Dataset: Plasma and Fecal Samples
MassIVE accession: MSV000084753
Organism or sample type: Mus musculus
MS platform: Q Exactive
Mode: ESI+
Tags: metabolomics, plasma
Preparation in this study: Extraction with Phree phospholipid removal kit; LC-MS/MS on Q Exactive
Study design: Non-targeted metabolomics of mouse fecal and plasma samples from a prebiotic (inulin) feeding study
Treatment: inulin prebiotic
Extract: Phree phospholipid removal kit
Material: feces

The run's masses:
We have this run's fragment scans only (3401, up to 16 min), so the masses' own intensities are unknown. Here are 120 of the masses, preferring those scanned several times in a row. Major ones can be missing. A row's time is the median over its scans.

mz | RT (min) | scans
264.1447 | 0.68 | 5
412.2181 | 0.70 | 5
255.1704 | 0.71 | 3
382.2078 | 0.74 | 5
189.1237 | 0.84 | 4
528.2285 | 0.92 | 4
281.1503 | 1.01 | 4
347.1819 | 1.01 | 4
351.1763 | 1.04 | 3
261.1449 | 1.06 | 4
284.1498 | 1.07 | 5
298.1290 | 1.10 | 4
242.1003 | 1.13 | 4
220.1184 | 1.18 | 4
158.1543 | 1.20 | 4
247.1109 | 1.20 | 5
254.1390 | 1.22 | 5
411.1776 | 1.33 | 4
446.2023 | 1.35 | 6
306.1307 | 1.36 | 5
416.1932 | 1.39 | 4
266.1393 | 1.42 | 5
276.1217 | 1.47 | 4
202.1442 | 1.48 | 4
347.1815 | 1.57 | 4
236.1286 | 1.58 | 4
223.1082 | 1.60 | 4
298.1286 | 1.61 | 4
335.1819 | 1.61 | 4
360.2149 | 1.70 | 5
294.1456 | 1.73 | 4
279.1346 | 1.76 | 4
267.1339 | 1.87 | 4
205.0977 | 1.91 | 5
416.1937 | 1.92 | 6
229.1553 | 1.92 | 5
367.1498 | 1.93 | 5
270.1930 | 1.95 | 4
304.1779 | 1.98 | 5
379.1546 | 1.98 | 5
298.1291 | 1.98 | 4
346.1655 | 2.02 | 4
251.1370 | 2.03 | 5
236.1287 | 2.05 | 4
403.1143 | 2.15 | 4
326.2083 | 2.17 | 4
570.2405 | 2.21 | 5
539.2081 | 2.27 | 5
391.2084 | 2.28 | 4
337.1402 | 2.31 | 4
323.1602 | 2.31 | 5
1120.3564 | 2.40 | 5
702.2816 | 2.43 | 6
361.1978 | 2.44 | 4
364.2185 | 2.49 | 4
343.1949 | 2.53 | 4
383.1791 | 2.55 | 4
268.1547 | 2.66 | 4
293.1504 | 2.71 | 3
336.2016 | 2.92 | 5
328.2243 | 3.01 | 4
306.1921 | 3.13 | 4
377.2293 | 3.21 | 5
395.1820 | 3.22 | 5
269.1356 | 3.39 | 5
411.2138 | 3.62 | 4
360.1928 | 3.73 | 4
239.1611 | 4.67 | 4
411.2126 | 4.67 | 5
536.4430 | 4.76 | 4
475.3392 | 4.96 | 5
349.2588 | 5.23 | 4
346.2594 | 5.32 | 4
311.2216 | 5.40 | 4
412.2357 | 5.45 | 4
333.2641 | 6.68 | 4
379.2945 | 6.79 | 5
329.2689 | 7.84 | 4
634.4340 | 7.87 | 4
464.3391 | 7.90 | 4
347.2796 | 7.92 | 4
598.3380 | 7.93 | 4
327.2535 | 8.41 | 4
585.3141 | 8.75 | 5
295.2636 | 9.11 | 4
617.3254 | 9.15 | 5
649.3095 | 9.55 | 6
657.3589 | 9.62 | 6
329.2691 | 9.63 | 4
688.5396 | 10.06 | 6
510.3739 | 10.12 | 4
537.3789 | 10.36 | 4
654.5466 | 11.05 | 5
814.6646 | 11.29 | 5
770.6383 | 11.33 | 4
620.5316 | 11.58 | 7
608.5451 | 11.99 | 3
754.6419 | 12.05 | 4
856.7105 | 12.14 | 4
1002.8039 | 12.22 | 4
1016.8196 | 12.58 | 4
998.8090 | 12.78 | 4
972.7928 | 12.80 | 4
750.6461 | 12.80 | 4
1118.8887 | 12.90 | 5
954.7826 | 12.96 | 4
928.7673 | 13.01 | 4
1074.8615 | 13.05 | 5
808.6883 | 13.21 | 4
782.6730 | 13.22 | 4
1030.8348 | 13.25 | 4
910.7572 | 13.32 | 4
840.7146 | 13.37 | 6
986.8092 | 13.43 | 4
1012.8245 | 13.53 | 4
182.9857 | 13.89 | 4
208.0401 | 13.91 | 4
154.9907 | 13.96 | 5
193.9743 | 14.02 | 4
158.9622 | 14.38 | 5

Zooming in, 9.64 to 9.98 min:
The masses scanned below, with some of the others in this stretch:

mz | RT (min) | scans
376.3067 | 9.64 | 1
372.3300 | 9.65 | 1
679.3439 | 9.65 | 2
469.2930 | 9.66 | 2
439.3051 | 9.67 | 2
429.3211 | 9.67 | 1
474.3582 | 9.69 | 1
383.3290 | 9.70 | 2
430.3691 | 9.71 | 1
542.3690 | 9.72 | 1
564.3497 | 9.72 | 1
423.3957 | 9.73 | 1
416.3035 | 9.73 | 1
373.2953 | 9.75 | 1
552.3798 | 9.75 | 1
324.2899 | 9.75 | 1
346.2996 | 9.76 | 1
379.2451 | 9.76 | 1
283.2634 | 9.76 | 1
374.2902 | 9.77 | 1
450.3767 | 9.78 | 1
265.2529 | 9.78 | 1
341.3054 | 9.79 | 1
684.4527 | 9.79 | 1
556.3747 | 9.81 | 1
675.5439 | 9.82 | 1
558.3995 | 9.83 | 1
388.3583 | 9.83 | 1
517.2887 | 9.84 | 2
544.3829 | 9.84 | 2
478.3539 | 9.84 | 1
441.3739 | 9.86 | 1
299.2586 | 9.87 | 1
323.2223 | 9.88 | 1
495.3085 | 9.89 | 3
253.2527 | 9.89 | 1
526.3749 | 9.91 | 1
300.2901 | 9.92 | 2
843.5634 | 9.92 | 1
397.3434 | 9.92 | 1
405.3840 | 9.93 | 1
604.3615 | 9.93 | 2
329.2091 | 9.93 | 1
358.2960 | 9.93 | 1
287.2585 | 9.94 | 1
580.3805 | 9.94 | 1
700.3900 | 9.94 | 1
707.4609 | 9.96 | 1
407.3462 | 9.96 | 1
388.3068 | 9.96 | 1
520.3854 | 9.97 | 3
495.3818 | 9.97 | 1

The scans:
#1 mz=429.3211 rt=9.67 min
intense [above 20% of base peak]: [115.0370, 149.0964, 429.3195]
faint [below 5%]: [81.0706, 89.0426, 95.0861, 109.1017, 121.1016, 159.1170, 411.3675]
Ion C22H46NaO6+, likely [M+Na]+ of C22H46O6; structure open.
Peak formulas, by exact mass: 429.3195 = precursor | 159.1170 = C12H15+ | 149.0964 = C10H13O+ | 121.1016 = C9H13+ | 115.0370 = C3H8NaO3+ | 109.1017 = C8H13+ | 95.0861 = C7H11+ | 81.0706 = C6H9+

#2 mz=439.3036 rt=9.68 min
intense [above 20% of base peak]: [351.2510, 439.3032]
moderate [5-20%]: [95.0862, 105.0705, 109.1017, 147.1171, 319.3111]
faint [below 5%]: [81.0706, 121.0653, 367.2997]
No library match. Formula: undetermined. By mass alone: 147.1171 C11H15+, 121.0653 C8H9O+, 109.1017 C8H13+, 105.0705 C8H9+, 95.0862 C7H11+, 81.0706 C6H9+.

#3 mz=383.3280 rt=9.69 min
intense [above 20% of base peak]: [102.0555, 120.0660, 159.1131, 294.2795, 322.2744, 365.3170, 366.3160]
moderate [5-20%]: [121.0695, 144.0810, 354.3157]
Tentative composition C22H43N2O3+. This spectrum alone may not be enough to confirm it.
Peak formulas, by exact mass: 365.3170 = C22H41N2O2+ | 322.2744 = C20H36NO2+ | 294.2795 = C19H36NO+ | 159.1131 = C7H15N2O2+ | 144.0810 = C10H10N+ | 120.0660 = C4H10NO3+ | 102.0555 = C4H8NO2+

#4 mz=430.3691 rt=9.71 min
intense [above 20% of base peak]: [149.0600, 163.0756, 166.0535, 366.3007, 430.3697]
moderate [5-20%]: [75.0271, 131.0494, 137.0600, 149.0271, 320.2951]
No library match. Formula: undetermined.

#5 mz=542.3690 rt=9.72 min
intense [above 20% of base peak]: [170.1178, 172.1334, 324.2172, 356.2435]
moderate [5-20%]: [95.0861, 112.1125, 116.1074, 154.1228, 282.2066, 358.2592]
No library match. Formula candidates: C29H52NO8+, score 0.81. Under C29H52NO8+: assigned product ions: 358.2592 C19H36NO5+, 356.2435 C19H34NO5+, 324.2172 C18H30NO4+, 282.2066 C16H28NO3+, 172.1334 C9H18NO2+, 170.1178 C9H16NO2+, 154.1228 C9H16NO+, 116.1074 C6H14NO+, 112.1125 C7H14N+, 95.0861 C7H11+.

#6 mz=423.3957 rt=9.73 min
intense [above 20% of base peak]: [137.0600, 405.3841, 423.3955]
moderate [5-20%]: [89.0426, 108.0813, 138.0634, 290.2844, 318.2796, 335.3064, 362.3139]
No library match. Formula: undetermined. By mass alone: 108.0813 C7H10N+.

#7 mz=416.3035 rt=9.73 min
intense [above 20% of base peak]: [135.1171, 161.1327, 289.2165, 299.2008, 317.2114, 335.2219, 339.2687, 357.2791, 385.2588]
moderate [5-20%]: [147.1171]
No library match. Formula: undetermined. By mass alone: 161.1327 C12H17+, 147.1171 C11H15+, 135.1171 C10H15+.

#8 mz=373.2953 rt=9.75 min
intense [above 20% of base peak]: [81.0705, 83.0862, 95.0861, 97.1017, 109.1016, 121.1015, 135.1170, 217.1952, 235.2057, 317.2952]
Tentative composition C21H41O5+.
Peak formulas, by exact mass: 135.1170 = C10H15+ | 121.1015 = C9H13+ | 109.1016 = C8H13+ | 97.1017 = C7H13+ | 95.0861 = C7H11+ | 83.0862 = C6H11+ | 81.0705 = C6H9+

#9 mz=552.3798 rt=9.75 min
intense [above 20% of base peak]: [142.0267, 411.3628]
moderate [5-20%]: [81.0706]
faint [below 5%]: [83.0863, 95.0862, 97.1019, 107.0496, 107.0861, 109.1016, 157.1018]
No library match. Formula candidates: C33H50N3O4+, score 0.28. Mass differences fit C2H8NO4P to 411.3628. By mass alone: 81.0706 C6H9+.

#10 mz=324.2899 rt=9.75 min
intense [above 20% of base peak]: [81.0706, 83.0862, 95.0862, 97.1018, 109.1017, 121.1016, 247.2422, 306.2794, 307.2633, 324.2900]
The ion is C20H38NO2+.
Peak formulas, by exact mass: 324.2900 = precursor | 307.2633 = C20H35O2+ | 306.2794 = C20H36NO+ | 247.2422 = C18H31+ | 121.1016 = C9H13+ | 109.1017 = C8H13+ | 97.1018 = C7H13+ | 95.0862 = C7H11+ | 83.0862 = C6H11+ | 81.0706 = C6H9+

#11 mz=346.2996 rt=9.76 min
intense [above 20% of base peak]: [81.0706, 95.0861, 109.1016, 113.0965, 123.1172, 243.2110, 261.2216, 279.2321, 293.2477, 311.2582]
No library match. Formula: undetermined. By mass alone: 123.1172 C9H15+, 113.0965 C7H13O+, 109.1016 C8H13+, 95.0861 C7H11+, 81.0706 C6H9+.

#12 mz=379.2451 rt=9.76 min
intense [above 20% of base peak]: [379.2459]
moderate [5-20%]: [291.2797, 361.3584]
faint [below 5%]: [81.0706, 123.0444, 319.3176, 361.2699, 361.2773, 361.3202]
The ion is C20H36NaO5+. This ion alone may not settle the call.

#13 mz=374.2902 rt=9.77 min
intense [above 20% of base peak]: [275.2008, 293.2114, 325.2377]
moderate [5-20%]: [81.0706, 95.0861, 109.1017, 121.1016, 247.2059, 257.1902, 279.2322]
Ion C20H40NO5+, likely [M+NH4]+ of C20H36O5; structure open.
Peak formulas, by exact mass: 325.2377 = C19H33O4+ | 293.2114 = C18H29O3+ | 279.2322 = C18H31O2+ | 275.2008 = C18H27O2+ | 257.1902 = C18H25O+ | 247.2059 = C17H27O+ | 121.1016 = C9H13+ | 109.1017 = C8H13+ | 95.0861 = C7H11+ | 81.0706 = C6H9+

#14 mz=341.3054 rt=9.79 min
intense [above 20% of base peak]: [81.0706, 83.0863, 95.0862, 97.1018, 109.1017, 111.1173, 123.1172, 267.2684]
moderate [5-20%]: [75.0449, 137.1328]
The ion is C21H41O3+.
Peak formulas, by exact mass: 267.2684 = C18H35O+ | 137.1328 = C10H17+ | 123.1172 = C9H15+ | 111.1173 = C8H15+ | 109.1017 = C8H13+ | 97.1018 = C7H13+ | 95.0862 = C7H11+ | 83.0863 = C6H11+ | 81.0706 = C6H9+ | 75.0449 = C3H7O2+

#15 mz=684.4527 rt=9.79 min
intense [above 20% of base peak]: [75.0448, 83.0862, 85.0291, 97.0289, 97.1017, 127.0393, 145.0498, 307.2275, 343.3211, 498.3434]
Tentative composition C33H66NO13+.
Peak formulas, by exact mass: 343.3211 = C21H43O3+ | 307.2275 = C19H31O3+ | 145.0498 = C6H9O4+ | 127.0393 = C6H7O3+ | 97.1017 = C7H13+ | 97.0289 = C5H5O2+ | 85.0291 = C4H5O2+ | 83.0862 = C6H11+ | 75.0448 = C3H7O2+

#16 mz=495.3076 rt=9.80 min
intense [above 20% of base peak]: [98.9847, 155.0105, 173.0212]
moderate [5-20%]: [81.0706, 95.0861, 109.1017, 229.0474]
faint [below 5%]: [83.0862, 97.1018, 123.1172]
Ion C24H48O8P+, likely [M+H]+ of C24H47O8P; structure open. Class: Glycerophospholipids.
Peak formulas, by exact mass: 229.0474 = C6H14O7P+ | 173.0212 = C3H10O6P+ | 155.0105 = C3H8O5P+ | 109.1017 = C8H13+ | 98.9847 = H4O4P+ | 97.1018 = C7H13+ | 95.0861 = C7H11+ | 81.0706 = C6H9+

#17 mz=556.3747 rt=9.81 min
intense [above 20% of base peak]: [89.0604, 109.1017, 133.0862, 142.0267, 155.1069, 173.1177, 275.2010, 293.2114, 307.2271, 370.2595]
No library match. Formula: undetermined. By mass alone: 173.1177 C9H17O3+, 133.0862 C6H13O3+, 109.1017 C8H13+, 89.0604 C4H9O2+.

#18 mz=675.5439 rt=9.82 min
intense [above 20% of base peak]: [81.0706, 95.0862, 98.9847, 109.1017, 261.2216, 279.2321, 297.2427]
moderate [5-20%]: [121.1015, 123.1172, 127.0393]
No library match. Formula: undetermined. By mass alone: 127.0393 C6H7O3+, 123.1172 C9H15+, 121.1015 C9H13+, 109.1017 C8H13+, 95.0862 C7H11+, 81.0706 C6H9+.

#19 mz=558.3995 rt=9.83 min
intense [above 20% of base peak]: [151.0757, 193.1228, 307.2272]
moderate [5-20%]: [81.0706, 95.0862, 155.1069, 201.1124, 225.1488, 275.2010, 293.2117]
Tentative composition C30H56NO8+.
Peak formulas, by exact mass: 307.2272 = C19H31O3+ | 293.2117 = C18H29O3+ | 275.2010 = C18H27O2+ | 225.1488 = C13H21O3+ | 201.1124 = C10H17O4+ | 193.1228 = C12H17O2+ | 155.1069 = C9H15O2+ | 151.0757 = C9H11O2+ | 95.0862 = C7H11+ | 81.0706 = C6H9+

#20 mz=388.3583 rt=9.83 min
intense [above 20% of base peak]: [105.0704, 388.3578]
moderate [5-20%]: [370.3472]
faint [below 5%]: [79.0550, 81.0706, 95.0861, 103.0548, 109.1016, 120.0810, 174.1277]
Ion C26H46NO+, likely [M+H]+ of C26H45NO; structure open.
Peak formulas, by exact mass: 388.3578 = precursor | 370.3472 = C26H44N+ | 105.0704 = C8H9+

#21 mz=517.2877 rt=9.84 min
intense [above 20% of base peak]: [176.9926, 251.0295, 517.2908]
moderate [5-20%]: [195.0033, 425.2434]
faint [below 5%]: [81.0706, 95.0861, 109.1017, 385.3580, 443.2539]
Elutes with scan 16, and together they fit one molecule, C24H47O8P, as [M+H]+ there and [M+Na]+ here. A weak lead: LPG O-18:2, C24H47O8P, [M+Na]+.
Peak formulas, by exact mass: 517.2908 = precursor | 443.2539 = C21H41NaO6P+ | 425.2434 = C21H39NaO5P+ | 251.0295 = C6H13NaO7P+ | 195.0033 = C3H9NaO6P+ | 176.9926 = C3H7NaO5P+ | 109.1017 = C8H13+ | 95.0861 = C7H11+ | 81.0706 = C6H9+

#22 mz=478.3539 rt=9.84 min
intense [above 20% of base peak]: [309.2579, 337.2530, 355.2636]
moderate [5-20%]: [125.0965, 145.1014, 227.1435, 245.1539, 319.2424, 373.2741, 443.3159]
The ion is C28H48NO5+. Much of the strong signal is not assigned to this ion.

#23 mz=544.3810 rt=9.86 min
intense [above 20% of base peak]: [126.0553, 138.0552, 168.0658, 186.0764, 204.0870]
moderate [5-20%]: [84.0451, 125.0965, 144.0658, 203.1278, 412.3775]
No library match. Formula: undetermined. By mass alone: 144.0658 C6H10NO3+, 138.0552 C7H8NO2+, 126.0553 C6H8NO2+, 125.0965 C8H13O+, 84.0451 C4H6NO+.

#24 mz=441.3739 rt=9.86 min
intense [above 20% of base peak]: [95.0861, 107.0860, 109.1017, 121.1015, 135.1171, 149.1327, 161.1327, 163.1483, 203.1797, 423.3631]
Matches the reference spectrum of Soyaspongenol C. Formula C30H48O2, ion [M+H]+, structure CC1(C)C=CC2(C)CCC3(C)C(=CCC4C5(C)CCC(O)C(C)(CO)C5CCC43C)C2C1. Class: Lipids and lipid-like molecules / Prenol lipids.
Peak formulas, by exact mass: 423.3631 = C30H47O+ | 203.1797 = C15H23+ | 163.1483 = C12H19+ | 161.1327 = C12H17+ | 149.1327 = C11H17+ | 135.1171 = C10H15+ | 121.1015 = C9H13+ | 109.1017 = C8H13+ | 107.0860 = C8H11+ | 95.0861 = C7H11+

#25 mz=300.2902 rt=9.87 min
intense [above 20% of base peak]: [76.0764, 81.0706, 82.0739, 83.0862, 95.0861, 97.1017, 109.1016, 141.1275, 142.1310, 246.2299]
The ion is C18H38NO2+.
Peak formulas, by exact mass: 141.1275 = C9H17O+ | 109.1016 = C8H13+ | 97.1017 = C7H13+ | 95.0861 = C7H11+ | 83.0862 = C6H11+ | 81.0706 = C6H9+ | 76.0764 = C3H10NO+

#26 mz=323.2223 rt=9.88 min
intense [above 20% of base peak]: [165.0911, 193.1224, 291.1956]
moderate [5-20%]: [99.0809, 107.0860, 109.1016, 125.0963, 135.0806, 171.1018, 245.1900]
Ion C19H31O4+, likely [M+H]+ of C19H30O4; structure open.
Peak formulas, by exact mass: 291.1956 = C18H27O3+ | 245.1900 = C17H25O+ | 193.1224 = C12H17O2+ | 171.1018 = C9H15O3+ | 165.0911 = C10H13O2+ | 135.0806 = C9H11O+ | 125.0963 = C8H13O+ | 109.1016 = C8H13+ | 107.0860 = C8H11+ | 99.0809 = C6H11O+

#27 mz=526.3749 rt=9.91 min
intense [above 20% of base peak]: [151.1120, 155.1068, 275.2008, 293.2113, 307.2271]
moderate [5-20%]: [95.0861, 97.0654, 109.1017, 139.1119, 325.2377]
Tentative composition C29H52NO7+.
Peak formulas, by exact mass: 325.2377 = C19H33O4+ | 307.2271 = C19H31O3+ | 293.2113 = C18H29O3+ | 275.2008 = C18H27O2+ | 155.1068 = C9H15O2+ | 151.1120 = C10H15O+ | 139.1119 = C9H15O+ | 109.1017 = C8H13+ | 97.0654 = C6H9O+ | 95.0861 = C7H11+

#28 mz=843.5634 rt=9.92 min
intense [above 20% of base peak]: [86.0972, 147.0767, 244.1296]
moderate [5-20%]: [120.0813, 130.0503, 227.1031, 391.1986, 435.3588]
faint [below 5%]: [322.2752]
Tentative composition C45H75N6O9+. Class: Polypeptides.
Peak formulas, by exact mass: 435.3588 = C26H47N2O3+ | 244.1296 = C10H18N3O4+ | 227.1031 = C10H15N2O4+ | 147.0767 = C5H11N2O3+ | 130.0503 = C5H8NO3+ | 120.0813 = C8H10N+ | 86.0972 = C5H12N+

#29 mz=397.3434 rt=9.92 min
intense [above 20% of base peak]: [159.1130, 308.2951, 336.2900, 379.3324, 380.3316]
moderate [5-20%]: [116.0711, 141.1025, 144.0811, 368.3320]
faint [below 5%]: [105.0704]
Ion C23H45N2O3+; neutral C23H44N2O3, RDBE 3; structure open.
Peak formulas, by exact mass: 379.3324 = C23H43N2O2+ | 336.2900 = C21H38NO2+ | 308.2951 = C20H38NO+ | 159.1130 = C7H15N2O2+ | 144.0811 = C10H10N+ | 141.1025 = C7H13N2O+ | 116.0711 = C5H10NO2+

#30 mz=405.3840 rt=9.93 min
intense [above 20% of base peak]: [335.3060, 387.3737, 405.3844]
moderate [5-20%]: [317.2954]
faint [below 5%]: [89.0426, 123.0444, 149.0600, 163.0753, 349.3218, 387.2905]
Level 4: C26H49N2O+.
Peak formulas, by exact mass: 405.3844 = precursor | 387.3737 = C26H47N2+ | 335.3060 = C21H39N2O+ | 317.2954 = C21H37N2+

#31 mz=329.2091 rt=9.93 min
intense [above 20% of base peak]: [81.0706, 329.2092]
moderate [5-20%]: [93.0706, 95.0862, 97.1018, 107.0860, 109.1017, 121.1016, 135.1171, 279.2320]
Tentative composition C19H30NaO3+.
Peak formulas, by exact mass: 329.2092 = precursor | 135.1171 = C10H15+ | 121.1016 = C9H13+ | 109.1017 = C8H13+ | 107.0860 = C8H11+ | 97.1018 = C7H13+ | 95.0862 = C7H11+ | 93.0706 = C7H9+ | 81.0706 = C6H9+

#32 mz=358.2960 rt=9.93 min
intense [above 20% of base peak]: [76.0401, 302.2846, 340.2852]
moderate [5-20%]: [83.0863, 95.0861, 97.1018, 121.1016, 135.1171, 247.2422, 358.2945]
The ion is C20H40NO4+. Class: Carboxylic acids and derivatives.
Peak formulas, by exact mass: 358.2945 = precursor | 340.2852 = C20H38NO3+ | 247.2422 = C18H31+ | 135.1171 = C10H15+ | 121.1016 = C9H13+ | 97.1018 = C7H13+ | 95.0861 = C7H11+ | 83.0863 = C6H11+ | 76.0401 = C2H6NO2+

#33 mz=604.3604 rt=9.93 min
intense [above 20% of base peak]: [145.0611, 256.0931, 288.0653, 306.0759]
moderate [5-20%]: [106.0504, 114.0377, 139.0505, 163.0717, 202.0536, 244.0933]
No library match. Formula: undetermined. By mass alone: 145.0611 C5H9N2O3+, 139.0505 C6H7N2O2+, 106.0504 C3H8NO3+.

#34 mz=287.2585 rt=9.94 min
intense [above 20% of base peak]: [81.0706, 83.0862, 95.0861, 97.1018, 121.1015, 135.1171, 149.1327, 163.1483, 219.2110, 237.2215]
Ion C17H35O3+, likely [M+H]+ of C17H34O3; structure open. Class: Fatty Acyls.
Peak formulas, by exact mass: 237.2215 = C16H29O+ | 219.2110 = C16H27+ | 149.1327 = C11H17+ | 135.1171 = C10H15+ | 121.1015 = C9H13+ | 97.1018 = C7H13+ | 95.0861 = C7H11+ | 83.0862 = C6H11+ | 81.0706 = C6H9+

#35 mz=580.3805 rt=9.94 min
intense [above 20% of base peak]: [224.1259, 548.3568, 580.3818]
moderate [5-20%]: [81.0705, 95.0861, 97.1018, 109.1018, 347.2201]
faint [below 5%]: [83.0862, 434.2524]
Tentative composition C30H55NNaO8+. This ion alone may not settle the call.
Peak formulas, by exact mass: 580.3818 = precursor | 548.3568 = C29H51NNaO7+ | 434.2524 = C22H37NNaO6+ | 347.2201 = C19H32NaO4+ | 224.1259 = C10H19NNaO3+ | 109.1018 = C8H13+ | 97.1018 = C7H13+ | 95.0861 = C7H11+ | 83.0862 = C6H11+ | 81.0705 = C6H9+

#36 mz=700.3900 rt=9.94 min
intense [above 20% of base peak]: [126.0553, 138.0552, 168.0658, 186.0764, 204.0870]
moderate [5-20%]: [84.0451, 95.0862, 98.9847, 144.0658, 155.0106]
Tentative composition C35H58NO13+.
Peak formulas, by exact mass: 204.0870 = C8H14NO5+ | 186.0764 = C8H12NO4+ | 168.0658 = C8H10NO3+ | 144.0658 = C6H10NO3+ | 138.0552 = C7H8NO2+ | 126.0553 = C6H8NO2+ | 95.0862 = C7H11+ | 84.0451 = C4H6NO+

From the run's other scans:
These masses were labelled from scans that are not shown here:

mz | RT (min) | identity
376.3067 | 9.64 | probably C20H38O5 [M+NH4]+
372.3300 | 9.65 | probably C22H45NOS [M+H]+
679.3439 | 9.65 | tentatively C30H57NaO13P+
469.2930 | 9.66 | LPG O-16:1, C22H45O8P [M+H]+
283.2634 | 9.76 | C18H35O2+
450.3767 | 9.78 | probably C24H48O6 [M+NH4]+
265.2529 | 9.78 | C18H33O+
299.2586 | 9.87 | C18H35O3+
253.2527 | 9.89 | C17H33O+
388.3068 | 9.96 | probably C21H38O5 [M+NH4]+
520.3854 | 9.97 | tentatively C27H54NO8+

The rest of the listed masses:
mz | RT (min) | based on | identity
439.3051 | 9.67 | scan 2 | unknown
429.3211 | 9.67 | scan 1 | probably C22H46O6 [M+Na]+
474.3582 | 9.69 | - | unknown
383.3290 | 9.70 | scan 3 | tentatively C22H43N2O3+
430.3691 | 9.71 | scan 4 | unknown
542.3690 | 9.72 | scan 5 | unknown
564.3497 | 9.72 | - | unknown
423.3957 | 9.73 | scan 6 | unknown
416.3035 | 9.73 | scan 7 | unknown
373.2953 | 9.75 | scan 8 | tentatively C21H41O5+
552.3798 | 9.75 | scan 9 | unknown
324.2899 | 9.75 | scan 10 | C20H38NO2+
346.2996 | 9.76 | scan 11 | unknown
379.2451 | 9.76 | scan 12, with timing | probably [M+Na]+ of the molecule that gives 374.2902 (C20H36O5)
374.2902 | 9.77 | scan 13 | probably C20H36O5 [M+NH4]+
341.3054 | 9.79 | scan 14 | C21H41O3+
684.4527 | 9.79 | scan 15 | tentatively C33H66NO13+
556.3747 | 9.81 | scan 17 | unknown
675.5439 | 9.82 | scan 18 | unknown
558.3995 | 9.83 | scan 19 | tentatively C30H56NO8+
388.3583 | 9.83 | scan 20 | probably C26H45NO [M+H]+
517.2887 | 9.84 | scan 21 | tentatively LPG O-18:2, C24H47O8P [M+Na]+
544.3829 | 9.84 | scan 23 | unknown
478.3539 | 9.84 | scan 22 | probably C28H48NO5+ (the spectrum may be mixed)
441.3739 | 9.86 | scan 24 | putatively Soyaspongenol C, C30H48O2 [M+H]+
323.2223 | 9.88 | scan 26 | probably C19H30O4 [M+H]+
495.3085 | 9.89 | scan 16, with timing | probably [M+H]+ of the molecule that gives 517.2887 (tentatively LPG O-18:2)
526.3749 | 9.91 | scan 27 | tentatively C29H52NO7+
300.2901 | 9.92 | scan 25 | C18H38NO2+
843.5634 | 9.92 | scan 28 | tentatively C45H75N6O9+
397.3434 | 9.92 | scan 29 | C23H45N2O3+
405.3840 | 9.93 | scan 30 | C26H49N2O+
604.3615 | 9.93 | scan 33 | unknown
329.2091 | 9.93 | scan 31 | tentatively C19H30NaO3+
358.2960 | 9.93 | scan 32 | C20H40NO4+
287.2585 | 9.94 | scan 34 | probably C17H34O3 [M+H]+
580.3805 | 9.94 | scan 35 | tentatively C30H55NNaO8+
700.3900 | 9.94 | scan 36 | tentatively C35H58NO13+
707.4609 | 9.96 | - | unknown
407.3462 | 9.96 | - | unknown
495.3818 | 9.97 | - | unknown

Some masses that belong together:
- At 9.77 min, 2 masses probably come from one molecule, C20H36O5: 374.2902 [M+NH4]+ and 379.2451 [M+Na]+.
- At 9.84 min, 2 masses probably come from one molecule, tentatively LPG O-18:2 (C24H47O8P): 517.2887 [M+Na]+ and 495.3085 [M+H]+.